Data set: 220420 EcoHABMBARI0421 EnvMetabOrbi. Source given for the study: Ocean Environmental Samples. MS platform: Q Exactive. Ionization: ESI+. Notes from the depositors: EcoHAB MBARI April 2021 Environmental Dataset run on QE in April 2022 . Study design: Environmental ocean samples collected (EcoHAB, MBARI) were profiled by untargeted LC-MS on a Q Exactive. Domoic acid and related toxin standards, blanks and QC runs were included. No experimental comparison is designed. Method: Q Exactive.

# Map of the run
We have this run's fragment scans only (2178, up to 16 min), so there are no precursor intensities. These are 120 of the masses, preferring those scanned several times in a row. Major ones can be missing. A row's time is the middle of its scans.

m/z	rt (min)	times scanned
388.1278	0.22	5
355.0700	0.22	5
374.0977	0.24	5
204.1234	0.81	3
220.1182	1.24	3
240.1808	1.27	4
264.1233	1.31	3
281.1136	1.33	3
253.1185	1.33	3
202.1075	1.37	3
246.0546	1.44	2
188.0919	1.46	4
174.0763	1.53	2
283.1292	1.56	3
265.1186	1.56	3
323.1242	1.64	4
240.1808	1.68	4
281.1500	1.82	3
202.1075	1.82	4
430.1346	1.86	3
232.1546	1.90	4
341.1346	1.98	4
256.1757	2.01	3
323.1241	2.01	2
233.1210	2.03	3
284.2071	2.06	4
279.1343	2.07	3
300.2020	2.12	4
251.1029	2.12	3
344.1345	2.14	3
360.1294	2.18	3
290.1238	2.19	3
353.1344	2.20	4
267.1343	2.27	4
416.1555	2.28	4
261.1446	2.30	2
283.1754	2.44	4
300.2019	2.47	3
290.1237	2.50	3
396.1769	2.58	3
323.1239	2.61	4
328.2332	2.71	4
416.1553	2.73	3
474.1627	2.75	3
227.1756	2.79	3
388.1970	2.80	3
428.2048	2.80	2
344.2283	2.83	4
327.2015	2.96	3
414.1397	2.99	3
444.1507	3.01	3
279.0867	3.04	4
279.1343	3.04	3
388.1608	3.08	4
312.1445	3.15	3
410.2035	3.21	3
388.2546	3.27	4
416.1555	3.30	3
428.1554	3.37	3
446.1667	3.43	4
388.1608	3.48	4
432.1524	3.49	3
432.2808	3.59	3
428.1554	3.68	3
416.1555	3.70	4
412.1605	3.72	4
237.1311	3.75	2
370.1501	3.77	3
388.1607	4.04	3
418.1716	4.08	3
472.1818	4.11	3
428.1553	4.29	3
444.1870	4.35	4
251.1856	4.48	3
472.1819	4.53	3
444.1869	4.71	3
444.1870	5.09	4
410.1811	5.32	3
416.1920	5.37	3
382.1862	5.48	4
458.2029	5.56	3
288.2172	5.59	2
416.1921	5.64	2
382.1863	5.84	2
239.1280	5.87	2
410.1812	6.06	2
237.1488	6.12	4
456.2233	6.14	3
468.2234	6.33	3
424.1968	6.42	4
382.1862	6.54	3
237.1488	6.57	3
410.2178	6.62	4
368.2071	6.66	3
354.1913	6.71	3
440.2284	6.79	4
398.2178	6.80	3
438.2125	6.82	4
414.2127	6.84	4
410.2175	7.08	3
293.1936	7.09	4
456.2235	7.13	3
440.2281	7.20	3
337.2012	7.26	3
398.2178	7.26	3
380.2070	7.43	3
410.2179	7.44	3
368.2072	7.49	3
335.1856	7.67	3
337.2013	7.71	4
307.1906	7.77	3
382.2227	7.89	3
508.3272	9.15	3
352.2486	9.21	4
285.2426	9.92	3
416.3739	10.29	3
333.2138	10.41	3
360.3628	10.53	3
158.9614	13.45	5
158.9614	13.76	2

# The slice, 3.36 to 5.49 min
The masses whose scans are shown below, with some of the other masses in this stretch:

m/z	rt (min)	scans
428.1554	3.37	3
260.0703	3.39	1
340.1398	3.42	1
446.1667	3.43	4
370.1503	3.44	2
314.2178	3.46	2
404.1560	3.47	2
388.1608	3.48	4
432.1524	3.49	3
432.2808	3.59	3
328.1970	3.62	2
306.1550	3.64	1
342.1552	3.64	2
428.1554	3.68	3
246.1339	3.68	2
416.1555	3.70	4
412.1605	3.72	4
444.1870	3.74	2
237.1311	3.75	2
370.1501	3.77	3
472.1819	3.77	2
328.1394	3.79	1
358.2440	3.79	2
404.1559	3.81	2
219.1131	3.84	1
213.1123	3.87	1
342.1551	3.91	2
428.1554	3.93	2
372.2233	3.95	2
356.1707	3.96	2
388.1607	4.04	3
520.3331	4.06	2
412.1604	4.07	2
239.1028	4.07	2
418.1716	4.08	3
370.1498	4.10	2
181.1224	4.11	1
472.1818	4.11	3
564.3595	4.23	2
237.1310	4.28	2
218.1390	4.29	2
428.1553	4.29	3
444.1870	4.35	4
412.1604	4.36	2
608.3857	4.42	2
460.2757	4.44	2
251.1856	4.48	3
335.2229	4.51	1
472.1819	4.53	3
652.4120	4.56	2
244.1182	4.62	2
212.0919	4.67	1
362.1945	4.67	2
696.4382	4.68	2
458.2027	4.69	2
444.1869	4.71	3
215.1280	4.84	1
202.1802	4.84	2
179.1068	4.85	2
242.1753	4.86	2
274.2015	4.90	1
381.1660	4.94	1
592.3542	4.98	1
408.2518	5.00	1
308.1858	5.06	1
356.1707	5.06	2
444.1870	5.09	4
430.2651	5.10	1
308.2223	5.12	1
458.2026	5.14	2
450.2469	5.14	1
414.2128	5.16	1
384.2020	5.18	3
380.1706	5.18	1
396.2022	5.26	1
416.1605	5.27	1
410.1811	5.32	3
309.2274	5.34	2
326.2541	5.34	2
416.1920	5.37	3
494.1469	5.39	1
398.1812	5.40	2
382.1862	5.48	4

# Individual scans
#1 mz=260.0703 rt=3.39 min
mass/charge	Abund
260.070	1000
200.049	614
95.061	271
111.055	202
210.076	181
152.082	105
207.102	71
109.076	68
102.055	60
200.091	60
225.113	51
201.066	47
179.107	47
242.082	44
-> C9H14N3O4S+; most likely C9H13N3O4S as [M+H]+. No structure assigned. Estimated probability 0.91.
Annotated peaks:
m/z 95.061 C5H7N2+
m/z 102.055 C4H8NO2+
m/z 109.076 C6H9N2+
m/z 111.055 C5H7N2O+
m/z 152.082 C7H10N3O+
m/z 200.049 C7H10N3O2S+ (loss of C2H4O2)
m/z 260.070 C9H14N3O4S+ (precursor)

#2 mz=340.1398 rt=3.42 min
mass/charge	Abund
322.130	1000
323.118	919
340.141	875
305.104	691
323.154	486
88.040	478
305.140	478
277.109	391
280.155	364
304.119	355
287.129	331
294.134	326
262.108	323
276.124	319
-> Composition C16H22NO7+; not identified further. Estimated probability 1.00.
Annotated peaks:
m/z 88.040 C3H6NO2+
m/z 262.108 C14H16NO4+ (loss of C2H6O3)
m/z 276.124 C15H18NO4+ (loss of CH2O2 + H2O)
m/z 294.134 C15H20NO5+ (loss of CH2O2)
m/z 304.119 C16H18NO5+ (loss of 2 H2O)
m/z 322.130 C16H20NO6+ (loss of H2O)
m/z 340.141 C16H22NO7+ (precursor)

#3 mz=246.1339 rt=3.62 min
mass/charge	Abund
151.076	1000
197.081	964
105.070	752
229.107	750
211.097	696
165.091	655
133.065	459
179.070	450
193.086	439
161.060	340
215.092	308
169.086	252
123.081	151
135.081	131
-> Composition C11H20NO5+; not identified further. Estimated probability 1.00.
Annotated peaks:
m/z 105.070 C8H9+
m/z 123.081 C8H11O+
m/z 133.065 C9H9O+
m/z 135.081 C9H11O+
m/z 151.076 C9H11O2+
m/z 161.060 C10H9O2+
m/z 165.091 C10H13O2+
m/z 169.086 C9H13O3+ (loss of C2H7NO2)
m/z 179.070 C10H11O3+
m/z 193.086 C11H13O3+ (loss of 2 H2O + NH3)
m/z 197.081 C10H13O4+
m/z 211.097 C11H15O4+ (loss of H2O + NH3)
m/z 215.092 C10H15O5+ (loss of CH5N)
m/z 229.107 C11H17O5+ (loss of NH3)

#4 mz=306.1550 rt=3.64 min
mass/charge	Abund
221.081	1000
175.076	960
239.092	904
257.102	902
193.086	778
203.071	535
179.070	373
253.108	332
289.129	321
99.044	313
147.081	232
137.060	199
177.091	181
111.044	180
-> C13H24NO7+; most likely C13H20O7 as [M+NH4]+. No structure assigned. Estimated probability 0.99.
Annotated peaks:
m/z 99.044 C5H7O2+
m/z 111.044 C6H7O2+
m/z 137.060 C8H9O2+
m/z 147.081 C10H11O+
m/z 175.076 C11H11O2+
m/z 177.091 C11H13O2+
m/z 179.070 C10H11O3+
m/z 193.086 C11H13O3+
m/z 203.071 C12H11O3+
m/z 221.081 C12H13O4+
m/z 239.092 C12H15O5+
m/z 253.108 C13H17O5+ (loss of 2 H2O + NH3)
m/z 257.102 C12H17O6+
m/z 289.129 C13H21O7+ (loss of NH3)

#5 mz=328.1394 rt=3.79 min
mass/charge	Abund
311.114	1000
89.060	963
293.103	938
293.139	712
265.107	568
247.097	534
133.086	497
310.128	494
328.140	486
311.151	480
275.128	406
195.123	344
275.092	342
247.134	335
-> Composition C15H22NO7+; not identified further. Estimated probability 1.00.
Annotated peaks:
m/z 89.060 C4H9O2+
m/z 133.086 C6H13O3+
m/z 247.097 C14H15O4+
m/z 265.107 C14H17O5+ (loss of CH5NO2)
m/z 275.092 C15H15O5+ (loss of 2 H2O + NH3)
m/z 293.103 C15H17O6+ (loss of H2O + NH3)
m/z 310.128 C15H20NO6+ (loss of H2O)
m/z 311.114 C15H19O7+ (loss of NH3)
m/z 328.140 C15H22NO7+ (precursor)

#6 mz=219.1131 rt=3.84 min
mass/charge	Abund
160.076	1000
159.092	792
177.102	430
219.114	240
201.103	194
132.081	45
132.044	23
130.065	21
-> Level 3: related to the [M+H]+ ion of C5:0 Serotonin, CCCCC(=O)NCCc1c[nH]c2ccc(O)cc12, with -C3H6 (-42.0470 Da). (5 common, 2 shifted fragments) So [M+H]+ of C12H14N2O2.
Annotated peaks:
m/z 132.044 C8H6NO+ (loss of C4H9NO)
m/z 132.081 C9H10N+ (loss of C3H5NO2)
m/z 159.092 C10H11N2+ (loss of C2H4O2)
m/z 160.076 C10H10NO+ (loss of C2H5NO)
m/z 177.102 C10H13N2O+ (loss of C2H2O)
m/z 201.103 C12H13N2O+ (loss of H2O)
m/z 219.114 C12H15N2O2+ (precursor)

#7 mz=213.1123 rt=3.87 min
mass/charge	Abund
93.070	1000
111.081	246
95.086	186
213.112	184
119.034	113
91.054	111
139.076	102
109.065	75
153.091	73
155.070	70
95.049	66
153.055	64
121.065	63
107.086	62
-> Composition C11H17O4+; not identified further. Estimated probability 1.00.
Annotated peaks:
m/z 91.054 C7H7+
m/z 93.070 C7H9+
m/z 95.049 C6H7O+
m/z 95.086 C7H11+
m/z 107.086 C8H11+
m/z 109.065 C7H9O+
m/z 111.081 C7H11O+
m/z 119.034 C4H7O4+ (loss of C7H10)
m/z 121.065 C8H9O+ (loss of C3H8O3)
m/z 139.076 C8H11O2+ (loss of C3H6O2)
m/z 153.055 C8H9O3+ (loss of C3H8O)
m/z 153.091 C9H13O2+ (loss of C2H4O2)
m/z 155.070 C8H11O3+ (loss of C3H6O)
m/z 213.112 C11H17O4+ (precursor)

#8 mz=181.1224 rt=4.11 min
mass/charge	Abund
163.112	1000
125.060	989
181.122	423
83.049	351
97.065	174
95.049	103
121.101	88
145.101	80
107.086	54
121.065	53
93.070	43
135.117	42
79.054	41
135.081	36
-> C11H17O2+; most likely C11H16O2 as [M+H]+. No structure assigned. Estimated probability 0.96.
Annotated peaks:
m/z 79.054 C6H7+
m/z 83.049 C5H7O+ (loss of C6H10O)
m/z 93.070 C7H9+ (loss of C4H8O2)
m/z 95.049 C6H7O+ (loss of C5H10O)
m/z 97.065 C6H9O+ (loss of C5H8O)
m/z 107.086 C8H11+ (loss of C3H6O2)
m/z 121.065 C8H9O+ (loss of C3H8O)
m/z 121.101 C9H13+ (loss of C2H4O2)
m/z 125.060 C7H9O2+ (loss of C4H8)
m/z 135.117 C10H15+ (loss of CH2O2)
m/z 145.101 C11H13+ (loss of 2 H2O)
m/z 163.112 C11H15O+ (loss of H2O)
m/z 181.122 C11H17O2+ (precursor)
Candidates for C11H16O2 [M+H]+, with the chance of each:
3-methyl-1-(7-oxabicyclo[2.2.1]heptan-2-yl)but-2-en-1-one, CC(C)=CC(=O)C1CC2CCC1O2, p=0.10
2,2-dimethyl-5,6,7,8-tetrahydro-3H-chromen-4-one, CC1(C)CC(=O)C2=C(CCCC2)O1, p=0.06
CC(C)=CC(=O)CC1CCCC1=O (in silico), p=0.03
other, p=0.81

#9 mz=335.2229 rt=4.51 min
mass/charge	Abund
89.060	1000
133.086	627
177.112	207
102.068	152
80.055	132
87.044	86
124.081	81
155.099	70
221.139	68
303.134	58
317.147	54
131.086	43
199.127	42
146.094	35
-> C20H31O4+; most likely C20H30O4 as [M+H]+. No structure assigned. Estimated probability 0.76.
Annotated peaks:
m/z 87.044 C4H7O2+
m/z 131.086 C10H11+
Candidates for C20H30O4 [M+H]+, with the chance of each:
Prostaglandin J2, CCCCCC(O)C=CC1C(=O)C=CC1CC=CCCCC(=O)O, p=0.27
other, p=0.73

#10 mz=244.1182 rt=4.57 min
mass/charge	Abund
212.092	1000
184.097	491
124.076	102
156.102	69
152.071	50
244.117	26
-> C11H18NO5+; most likely C11H17NO5 as [M+H]+. No structure assigned. Estimated probability 0.97. Class: Carboxylic acids and derivatives.
Annotated peaks:
m/z 124.076 C7H10NO+
m/z 152.071 C8H10NO2+ (loss of C3H8O3)
m/z 156.102 C8H14NO2+ (loss of C3H4O3)
m/z 184.097 C9H14NO3+ (loss of C2H4O2)
m/z 212.092 C10H14NO4+ (loss of CH4O)
m/z 244.117 C11H18NO5+ (precursor)

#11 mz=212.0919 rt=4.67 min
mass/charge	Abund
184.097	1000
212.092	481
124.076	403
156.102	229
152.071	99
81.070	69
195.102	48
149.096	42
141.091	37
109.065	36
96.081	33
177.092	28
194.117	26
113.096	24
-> Composition C10H14NO4+; not identified further. Estimated probability 0.99.
Annotated peaks:
m/z 81.070 C6H9+
m/z 124.076 C7H10NO+ (loss of C3H4O3)
m/z 152.071 C8H10NO2+ (loss of C2H4O2)
m/z 156.102 C8H14NO2+ (loss of C2O2)
m/z 184.097 C9H14NO3+ (loss of CO)
m/z 212.092 C10H14NO4+ (precursor)

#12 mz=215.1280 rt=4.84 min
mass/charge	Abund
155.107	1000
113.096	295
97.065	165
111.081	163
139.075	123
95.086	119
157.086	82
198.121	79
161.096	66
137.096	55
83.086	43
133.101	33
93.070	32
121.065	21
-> Composition C11H19O4+; not identified further. Estimated probability 1.00.
Annotated peaks:
m/z 83.086 C6H11+
m/z 95.086 C7H11+
m/z 97.065 C6H9O+
m/z 111.081 C7H11O+
m/z 113.096 C7H13O+
m/z 137.096 C9H13O+ (loss of C2H6O3)
m/z 139.075 C8H11O2+ (loss of C3H8O2)
m/z 155.107 C9H15O2+ (loss of C2H4O2)
m/z 157.086 C8H13O3+ (loss of C3H6O)
m/z 161.096 C11H13O+ (loss of 3 H2O)

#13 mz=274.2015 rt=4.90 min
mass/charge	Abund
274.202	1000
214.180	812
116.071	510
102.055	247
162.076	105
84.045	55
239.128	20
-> Composition C14H28NO4+; not identified further. Estimated probability 1.00. Class: Carboxylic acids and derivatives.
Annotated peaks:
m/z 84.045 C4H6NO+
m/z 102.055 C4H8NO2+
m/z 116.071 C5H10NO2+
m/z 162.076 C6H12NO4+
m/z 214.180 C12H24NO2+ (loss of C2H4O2)
m/z 274.202 C14H28NO4+ (precursor)

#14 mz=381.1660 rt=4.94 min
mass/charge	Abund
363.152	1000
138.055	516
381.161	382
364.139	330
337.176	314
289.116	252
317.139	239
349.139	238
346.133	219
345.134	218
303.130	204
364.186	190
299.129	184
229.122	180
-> C18H25N2O7+; most likely C18H24N2O7 as [M+H]+. No structure assigned. This scan alone may not settle the call. Estimated probability 0.84.
Annotated peaks:
m/z 138.055 C7H8NO2+
m/z 229.122 C15H17O2+
m/z 289.116 C12H19NO7+•
m/z 337.176 C17H25N2O5+ (loss of CO2)
m/z 364.139 C18H22NO7+ (loss of NH3)

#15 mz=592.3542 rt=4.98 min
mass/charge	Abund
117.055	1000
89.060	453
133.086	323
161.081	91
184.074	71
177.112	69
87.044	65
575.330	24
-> Likely COC(=O)COCCOCCOCCOCCOCCOCCOCCOCCOCCOCCOCCO (C25H50O14, [M+NH4]+). Estimated probability 0.73. Class: Carboxylic acids and derivatives.
Annotated peaks:
m/z 87.044 C4H7O2+
m/z 89.060 C4H9O2+ (*CCOCCO)
m/z 117.055 C5H9O3+
m/z 133.086 C6H13O3+ (*CCOCCOCCO)
m/z 161.081 C7H13O4+
m/z 177.112 C8H17O4+ (*CCOCCOCCOCCO)
Candidates for C25H50O14 [M+NH4]+, with the chance of each:
COC(=O)COCCOCCOCCOCCOCCOCCOCCOCCOCCOCCOCCO, p=0.73
other, p=0.27

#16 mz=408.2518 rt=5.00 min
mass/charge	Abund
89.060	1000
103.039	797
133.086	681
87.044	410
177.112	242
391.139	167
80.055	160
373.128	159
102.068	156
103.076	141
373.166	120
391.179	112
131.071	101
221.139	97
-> Small ions: 133.086 C6H13O3+, 131.071 C6H11O3+, 103.076 C5H11O2+, 103.039 C4H7O3+, 89.060 C4H9O2+, 87.044 C4H7O2+. Commonly read as 133.086 (polyethylene glycol unit), 89.060 (polyethylene glycol unit), though other structures fit.

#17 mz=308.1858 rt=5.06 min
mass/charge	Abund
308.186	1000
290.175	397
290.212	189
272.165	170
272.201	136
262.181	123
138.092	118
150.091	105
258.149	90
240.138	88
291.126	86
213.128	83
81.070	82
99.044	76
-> C17H26NO4+; most likely C17H25NO4 as [M+H]+. No structure assigned. Estimated probability 0.73.
Annotated peaks:
m/z 81.070 C6H9+
m/z 99.044 C5H7O2+
m/z 138.092 C8H12NO+
m/z 150.091 C9H12NO+
m/z 213.128 C15H17O+
m/z 240.138 C16H18NO+
m/z 258.149 C16H20NO2+
m/z 262.181 C16H24NO2+ (loss of CH2O2)
m/z 272.165 C17H22NO2+ (loss of 2 H2O)
m/z 290.175 C17H24NO3+ (loss of H2O)
m/z 308.186 C17H26NO4+ (precursor)

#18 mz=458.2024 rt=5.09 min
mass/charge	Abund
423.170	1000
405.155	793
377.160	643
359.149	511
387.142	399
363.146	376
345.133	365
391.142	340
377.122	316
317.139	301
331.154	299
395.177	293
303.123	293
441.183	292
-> C21H32NO10+; most likely C21H28O10 as [M+NH4]+. No structure assigned. Estimated probability 0.97.
Annotated peaks:
m/z 317.139 C18H21O5+
m/z 331.154 C19H23O5+
m/z 345.133 C19H21O6+
m/z 359.149 C20H23O6+
m/z 377.160 C20H25O7+
m/z 405.155 C21H25O8+ (loss of 2 H2O + NH3)

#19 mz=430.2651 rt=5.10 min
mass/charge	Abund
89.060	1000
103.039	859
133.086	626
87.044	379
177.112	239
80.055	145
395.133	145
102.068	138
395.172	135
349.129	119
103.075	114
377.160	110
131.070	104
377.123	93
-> C18H40NO10+; most likely C18H36O10 as [M+NH4]+. No structure assigned. Estimated probability 0.80.
Annotated peaks:
m/z 87.044 C4H7O2+
m/z 89.060 C4H9O2+
m/z 103.039 C4H7O3+
m/z 103.075 C5H11O2+
m/z 131.070 C6H11O3+
m/z 133.086 C6H13O3+
m/z 177.112 C8H17O4+
Candidates for C18H36O10 [M+NH4]+, with the chance of each:
CCOC(=O)COCCOCCOCCOCCOCCOCCOCCO, p=0.06
COC(=O)CCOCCOCCOCCOCCOCCOCCOCCO, p=0.06
other, p=0.88

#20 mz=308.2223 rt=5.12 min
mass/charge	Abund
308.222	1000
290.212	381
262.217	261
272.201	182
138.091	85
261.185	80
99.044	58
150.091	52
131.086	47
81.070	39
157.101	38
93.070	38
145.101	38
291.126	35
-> Composition C18H30NO3+; not identified further. Estimated probability 0.98.
Annotated peaks:
m/z 81.070 C6H9+
m/z 93.070 C7H9+
m/z 99.044 C5H7O2+
m/z 131.086 C10H11+
m/z 138.091 C8H12NO+
m/z 145.101 C11H13+
m/z 150.091 C9H12NO+
m/z 157.101 C12H13+
m/z 261.185 C17H25O2+ (loss of CH5NO)
m/z 262.217 C17H28NO+ (loss of CH2O2)
m/z 272.201 C18H26NO+ (loss of 2 H2O)
m/z 290.212 C18H28NO2+ (loss of H2O)
m/z 308.222 C18H30NO3+ (precursor)

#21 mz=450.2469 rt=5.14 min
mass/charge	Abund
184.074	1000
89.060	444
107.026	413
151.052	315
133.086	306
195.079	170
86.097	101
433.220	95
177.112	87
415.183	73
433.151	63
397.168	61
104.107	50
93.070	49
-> Small ions: 133.086 C6H13O3+, 104.107 C5H14NO+, 89.060 C4H9O2+, 86.097 C5H12N+. Commonly read as 133.086 (polyethylene glycol unit), 89.060 (polyethylene glycol unit), though other structures fit.

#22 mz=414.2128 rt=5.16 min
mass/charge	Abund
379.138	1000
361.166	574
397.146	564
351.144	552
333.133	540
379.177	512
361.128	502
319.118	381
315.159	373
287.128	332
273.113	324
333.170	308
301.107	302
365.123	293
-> C20H32NO8+; most likely C20H28O8 as [M+NH4]+. No structure assigned. Estimated probability 0.98.
Annotated peaks:
m/z 287.128 C17H19O4+
m/z 301.107 C17H17O5+
m/z 315.159 C19H23O4+
m/z 319.118 C17H19O6+
m/z 333.133 C18H21O6+
m/z 333.170 C19H25O5+
m/z 351.144 C18H23O7+
m/z 361.166 C20H25O6+ (loss of 2 H2O + NH3)

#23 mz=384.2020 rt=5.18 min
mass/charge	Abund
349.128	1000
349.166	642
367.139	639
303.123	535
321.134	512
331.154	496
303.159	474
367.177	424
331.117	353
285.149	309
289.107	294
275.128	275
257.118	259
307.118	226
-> C19H30NO7+; most likely C19H26O7 as [M+NH4]+. No structure assigned. Estimated probability 0.98.
Annotated peaks:
m/z 257.118 C16H17O3+
m/z 275.128 C16H19O4+
m/z 285.149 C18H21O3+
m/z 289.107 C16H17O5+
m/z 303.123 C17H19O5+
m/z 303.159 C18H23O4+
m/z 307.118 C16H19O6+
m/z 321.134 C17H21O6+
m/z 331.154 C19H23O5+ (loss of 2 H2O + NH3)
m/z 349.166 C19H25O6+ (loss of H2O + NH3)
m/z 367.177 C19H27O7+ (loss of NH3)

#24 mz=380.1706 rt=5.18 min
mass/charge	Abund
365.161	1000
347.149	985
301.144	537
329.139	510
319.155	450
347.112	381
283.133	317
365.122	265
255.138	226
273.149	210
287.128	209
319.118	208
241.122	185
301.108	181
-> Composition C19H26NO7+; not identified further. This scan alone may not settle the call.

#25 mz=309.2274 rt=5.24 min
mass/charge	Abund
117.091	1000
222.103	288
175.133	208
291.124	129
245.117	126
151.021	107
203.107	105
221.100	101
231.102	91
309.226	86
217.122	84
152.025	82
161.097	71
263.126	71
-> C15H33O6+; most likely C15H32O6 as [M+H]+. No structure assigned. Estimated probability 0.97.
Annotated peaks:
m/z 117.091 C6H13O2+
m/z 161.097 C11H13O+
m/z 175.133 C9H19O3+
m/z 309.226 C15H33O6+ (precursor)

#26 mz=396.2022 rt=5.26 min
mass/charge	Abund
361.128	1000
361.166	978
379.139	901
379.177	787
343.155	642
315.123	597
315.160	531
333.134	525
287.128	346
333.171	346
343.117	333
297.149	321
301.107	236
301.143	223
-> C20H30NO7+; most likely C20H26O7 as [M+NH4]+. No structure assigned. Estimated probability 0.99.
Annotated peaks:
m/z 287.128 C17H19O4+
m/z 297.149 C19H21O3+
m/z 301.107 C17H17O5+
m/z 301.143 C18H21O4+
m/z 315.123 C18H19O5+
m/z 315.160 C19H23O4+
m/z 333.134 C18H21O6+
m/z 333.171 C19H25O5+ (loss of CH5NO2)
m/z 343.155 C20H23O5+ (loss of 2 H2O + NH3)
m/z 361.166 C20H25O6+ (loss of H2O + NH3)
m/z 379.177 C20H27O7+ (loss of NH3)

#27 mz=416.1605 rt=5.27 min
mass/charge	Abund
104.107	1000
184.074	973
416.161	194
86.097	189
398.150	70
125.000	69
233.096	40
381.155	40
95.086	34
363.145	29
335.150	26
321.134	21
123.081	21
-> Small ions: 104.107 C5H14NO+, 86.097 C5H12N+. Commonly read as 104.107 (choline), though other structures fit. Tentative formulas, best first: C20H28NNaO5P+, score 0.09.

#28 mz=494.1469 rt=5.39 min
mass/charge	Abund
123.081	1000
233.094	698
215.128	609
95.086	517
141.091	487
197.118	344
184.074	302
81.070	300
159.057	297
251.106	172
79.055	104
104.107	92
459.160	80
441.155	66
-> Small ions: 141.091 C8H13O2+, 123.081 C8H11O+, 104.107 C5H14NO+, 95.086 C7H11+, 81.070 C6H9+, 79.055 C6H7+.

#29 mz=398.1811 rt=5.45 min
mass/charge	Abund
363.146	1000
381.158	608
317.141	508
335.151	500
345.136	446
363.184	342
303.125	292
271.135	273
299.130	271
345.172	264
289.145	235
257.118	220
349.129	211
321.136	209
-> Composition C19H28NO8+; not identified further. This scan alone may not settle the call.

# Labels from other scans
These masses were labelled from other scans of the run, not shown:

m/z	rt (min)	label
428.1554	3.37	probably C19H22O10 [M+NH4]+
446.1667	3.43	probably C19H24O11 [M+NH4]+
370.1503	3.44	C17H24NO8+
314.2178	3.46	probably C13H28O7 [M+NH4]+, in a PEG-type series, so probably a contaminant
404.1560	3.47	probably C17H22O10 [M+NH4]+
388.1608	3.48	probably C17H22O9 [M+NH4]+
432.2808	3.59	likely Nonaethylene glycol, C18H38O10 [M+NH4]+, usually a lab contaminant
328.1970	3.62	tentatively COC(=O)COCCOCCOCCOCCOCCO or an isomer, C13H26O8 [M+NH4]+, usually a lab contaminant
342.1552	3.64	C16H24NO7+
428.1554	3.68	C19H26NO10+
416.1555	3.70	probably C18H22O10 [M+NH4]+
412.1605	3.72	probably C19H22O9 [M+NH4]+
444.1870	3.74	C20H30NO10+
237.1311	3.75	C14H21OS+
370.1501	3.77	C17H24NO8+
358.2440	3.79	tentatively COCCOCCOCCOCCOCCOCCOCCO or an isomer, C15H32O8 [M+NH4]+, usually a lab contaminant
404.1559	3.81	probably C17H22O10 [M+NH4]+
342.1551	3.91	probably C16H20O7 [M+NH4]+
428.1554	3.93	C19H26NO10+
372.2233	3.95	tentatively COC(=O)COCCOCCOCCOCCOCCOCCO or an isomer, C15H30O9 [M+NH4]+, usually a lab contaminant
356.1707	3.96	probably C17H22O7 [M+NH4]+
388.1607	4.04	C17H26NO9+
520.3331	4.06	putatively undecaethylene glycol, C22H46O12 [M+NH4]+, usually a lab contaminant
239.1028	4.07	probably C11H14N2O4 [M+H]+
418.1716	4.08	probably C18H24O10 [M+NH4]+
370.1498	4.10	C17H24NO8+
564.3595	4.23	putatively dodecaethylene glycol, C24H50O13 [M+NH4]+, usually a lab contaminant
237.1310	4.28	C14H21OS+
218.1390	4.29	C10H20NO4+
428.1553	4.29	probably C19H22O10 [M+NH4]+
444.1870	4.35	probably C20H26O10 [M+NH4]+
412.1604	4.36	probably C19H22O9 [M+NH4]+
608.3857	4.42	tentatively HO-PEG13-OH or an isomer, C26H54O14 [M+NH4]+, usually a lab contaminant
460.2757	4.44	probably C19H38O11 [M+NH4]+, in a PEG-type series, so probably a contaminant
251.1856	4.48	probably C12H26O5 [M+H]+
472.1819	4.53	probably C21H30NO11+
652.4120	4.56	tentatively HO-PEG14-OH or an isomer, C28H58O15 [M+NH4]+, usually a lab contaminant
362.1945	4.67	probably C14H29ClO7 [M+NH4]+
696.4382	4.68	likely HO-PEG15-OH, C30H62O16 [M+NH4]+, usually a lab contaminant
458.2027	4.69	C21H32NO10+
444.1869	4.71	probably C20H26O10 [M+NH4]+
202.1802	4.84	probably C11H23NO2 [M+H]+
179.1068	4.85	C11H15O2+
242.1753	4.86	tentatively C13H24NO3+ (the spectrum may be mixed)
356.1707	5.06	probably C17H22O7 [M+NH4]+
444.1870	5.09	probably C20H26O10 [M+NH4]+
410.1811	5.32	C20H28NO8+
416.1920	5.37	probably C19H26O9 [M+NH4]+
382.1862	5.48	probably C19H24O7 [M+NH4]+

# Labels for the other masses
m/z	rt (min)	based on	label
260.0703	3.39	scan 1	probably C9H13N3O4S [M+H]+
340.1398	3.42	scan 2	C16H22NO7+
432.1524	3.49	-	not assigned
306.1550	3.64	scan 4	probably C13H20O7 [M+NH4]+
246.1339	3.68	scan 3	C11H20NO5+
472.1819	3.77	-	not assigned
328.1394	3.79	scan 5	C15H22NO7+
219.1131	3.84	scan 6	probably C12H14N2O2 [M+H]+
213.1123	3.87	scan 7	C11H17O4+
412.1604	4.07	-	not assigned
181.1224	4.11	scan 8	probably C11H16O2 [M+H]+
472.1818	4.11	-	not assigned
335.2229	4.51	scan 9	probably C20H30O4 [M+H]+
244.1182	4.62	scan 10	probably C11H17NO5 [M+H]+
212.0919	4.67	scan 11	C10H14NO4+
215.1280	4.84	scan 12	C11H19O4+
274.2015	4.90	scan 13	C14H28NO4+
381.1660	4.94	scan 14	probably C18H24N2O7 [M+H]+
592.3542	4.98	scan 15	likely COC(=O)COCCOCCOCCOCCOCCOCCOCCOCCOCCOCCOCCO, C25H50O14 [M+NH4]+, usually a lab contaminant
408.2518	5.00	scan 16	not assigned
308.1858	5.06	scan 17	probably C17H25NO4 [M+H]+
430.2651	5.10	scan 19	probably C18H36O10 [M+NH4]+
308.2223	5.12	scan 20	C18H30NO3+
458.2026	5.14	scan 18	probably C21H28O10 [M+NH4]+
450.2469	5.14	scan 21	not assigned
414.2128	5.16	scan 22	probably C20H28O8 [M+NH4]+
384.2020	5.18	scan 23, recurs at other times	probably C19H26O7 [M+NH4]+ (perhaps background, or a peak's tail)
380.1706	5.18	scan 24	probably C19H26NO7+
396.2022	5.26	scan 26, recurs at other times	probably C20H26O7 [M+NH4]+ (perhaps background, or a peak's tail)
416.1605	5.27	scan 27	not assigned
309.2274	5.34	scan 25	probably C15H32O6 [M+H]+
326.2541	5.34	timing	probably [M+NH4]+ of the molecule that gives 309.2274 (C15H32O6)
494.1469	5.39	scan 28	not assigned
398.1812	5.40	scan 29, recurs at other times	probably C19H28NO8+ (perhaps background, or a peak's tail)

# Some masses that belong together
- At 5.34 min, 2 masses probably come from one molecule, C15H32O6: 309.2274 [M+H]+ and 326.2541 [M+NH4]+.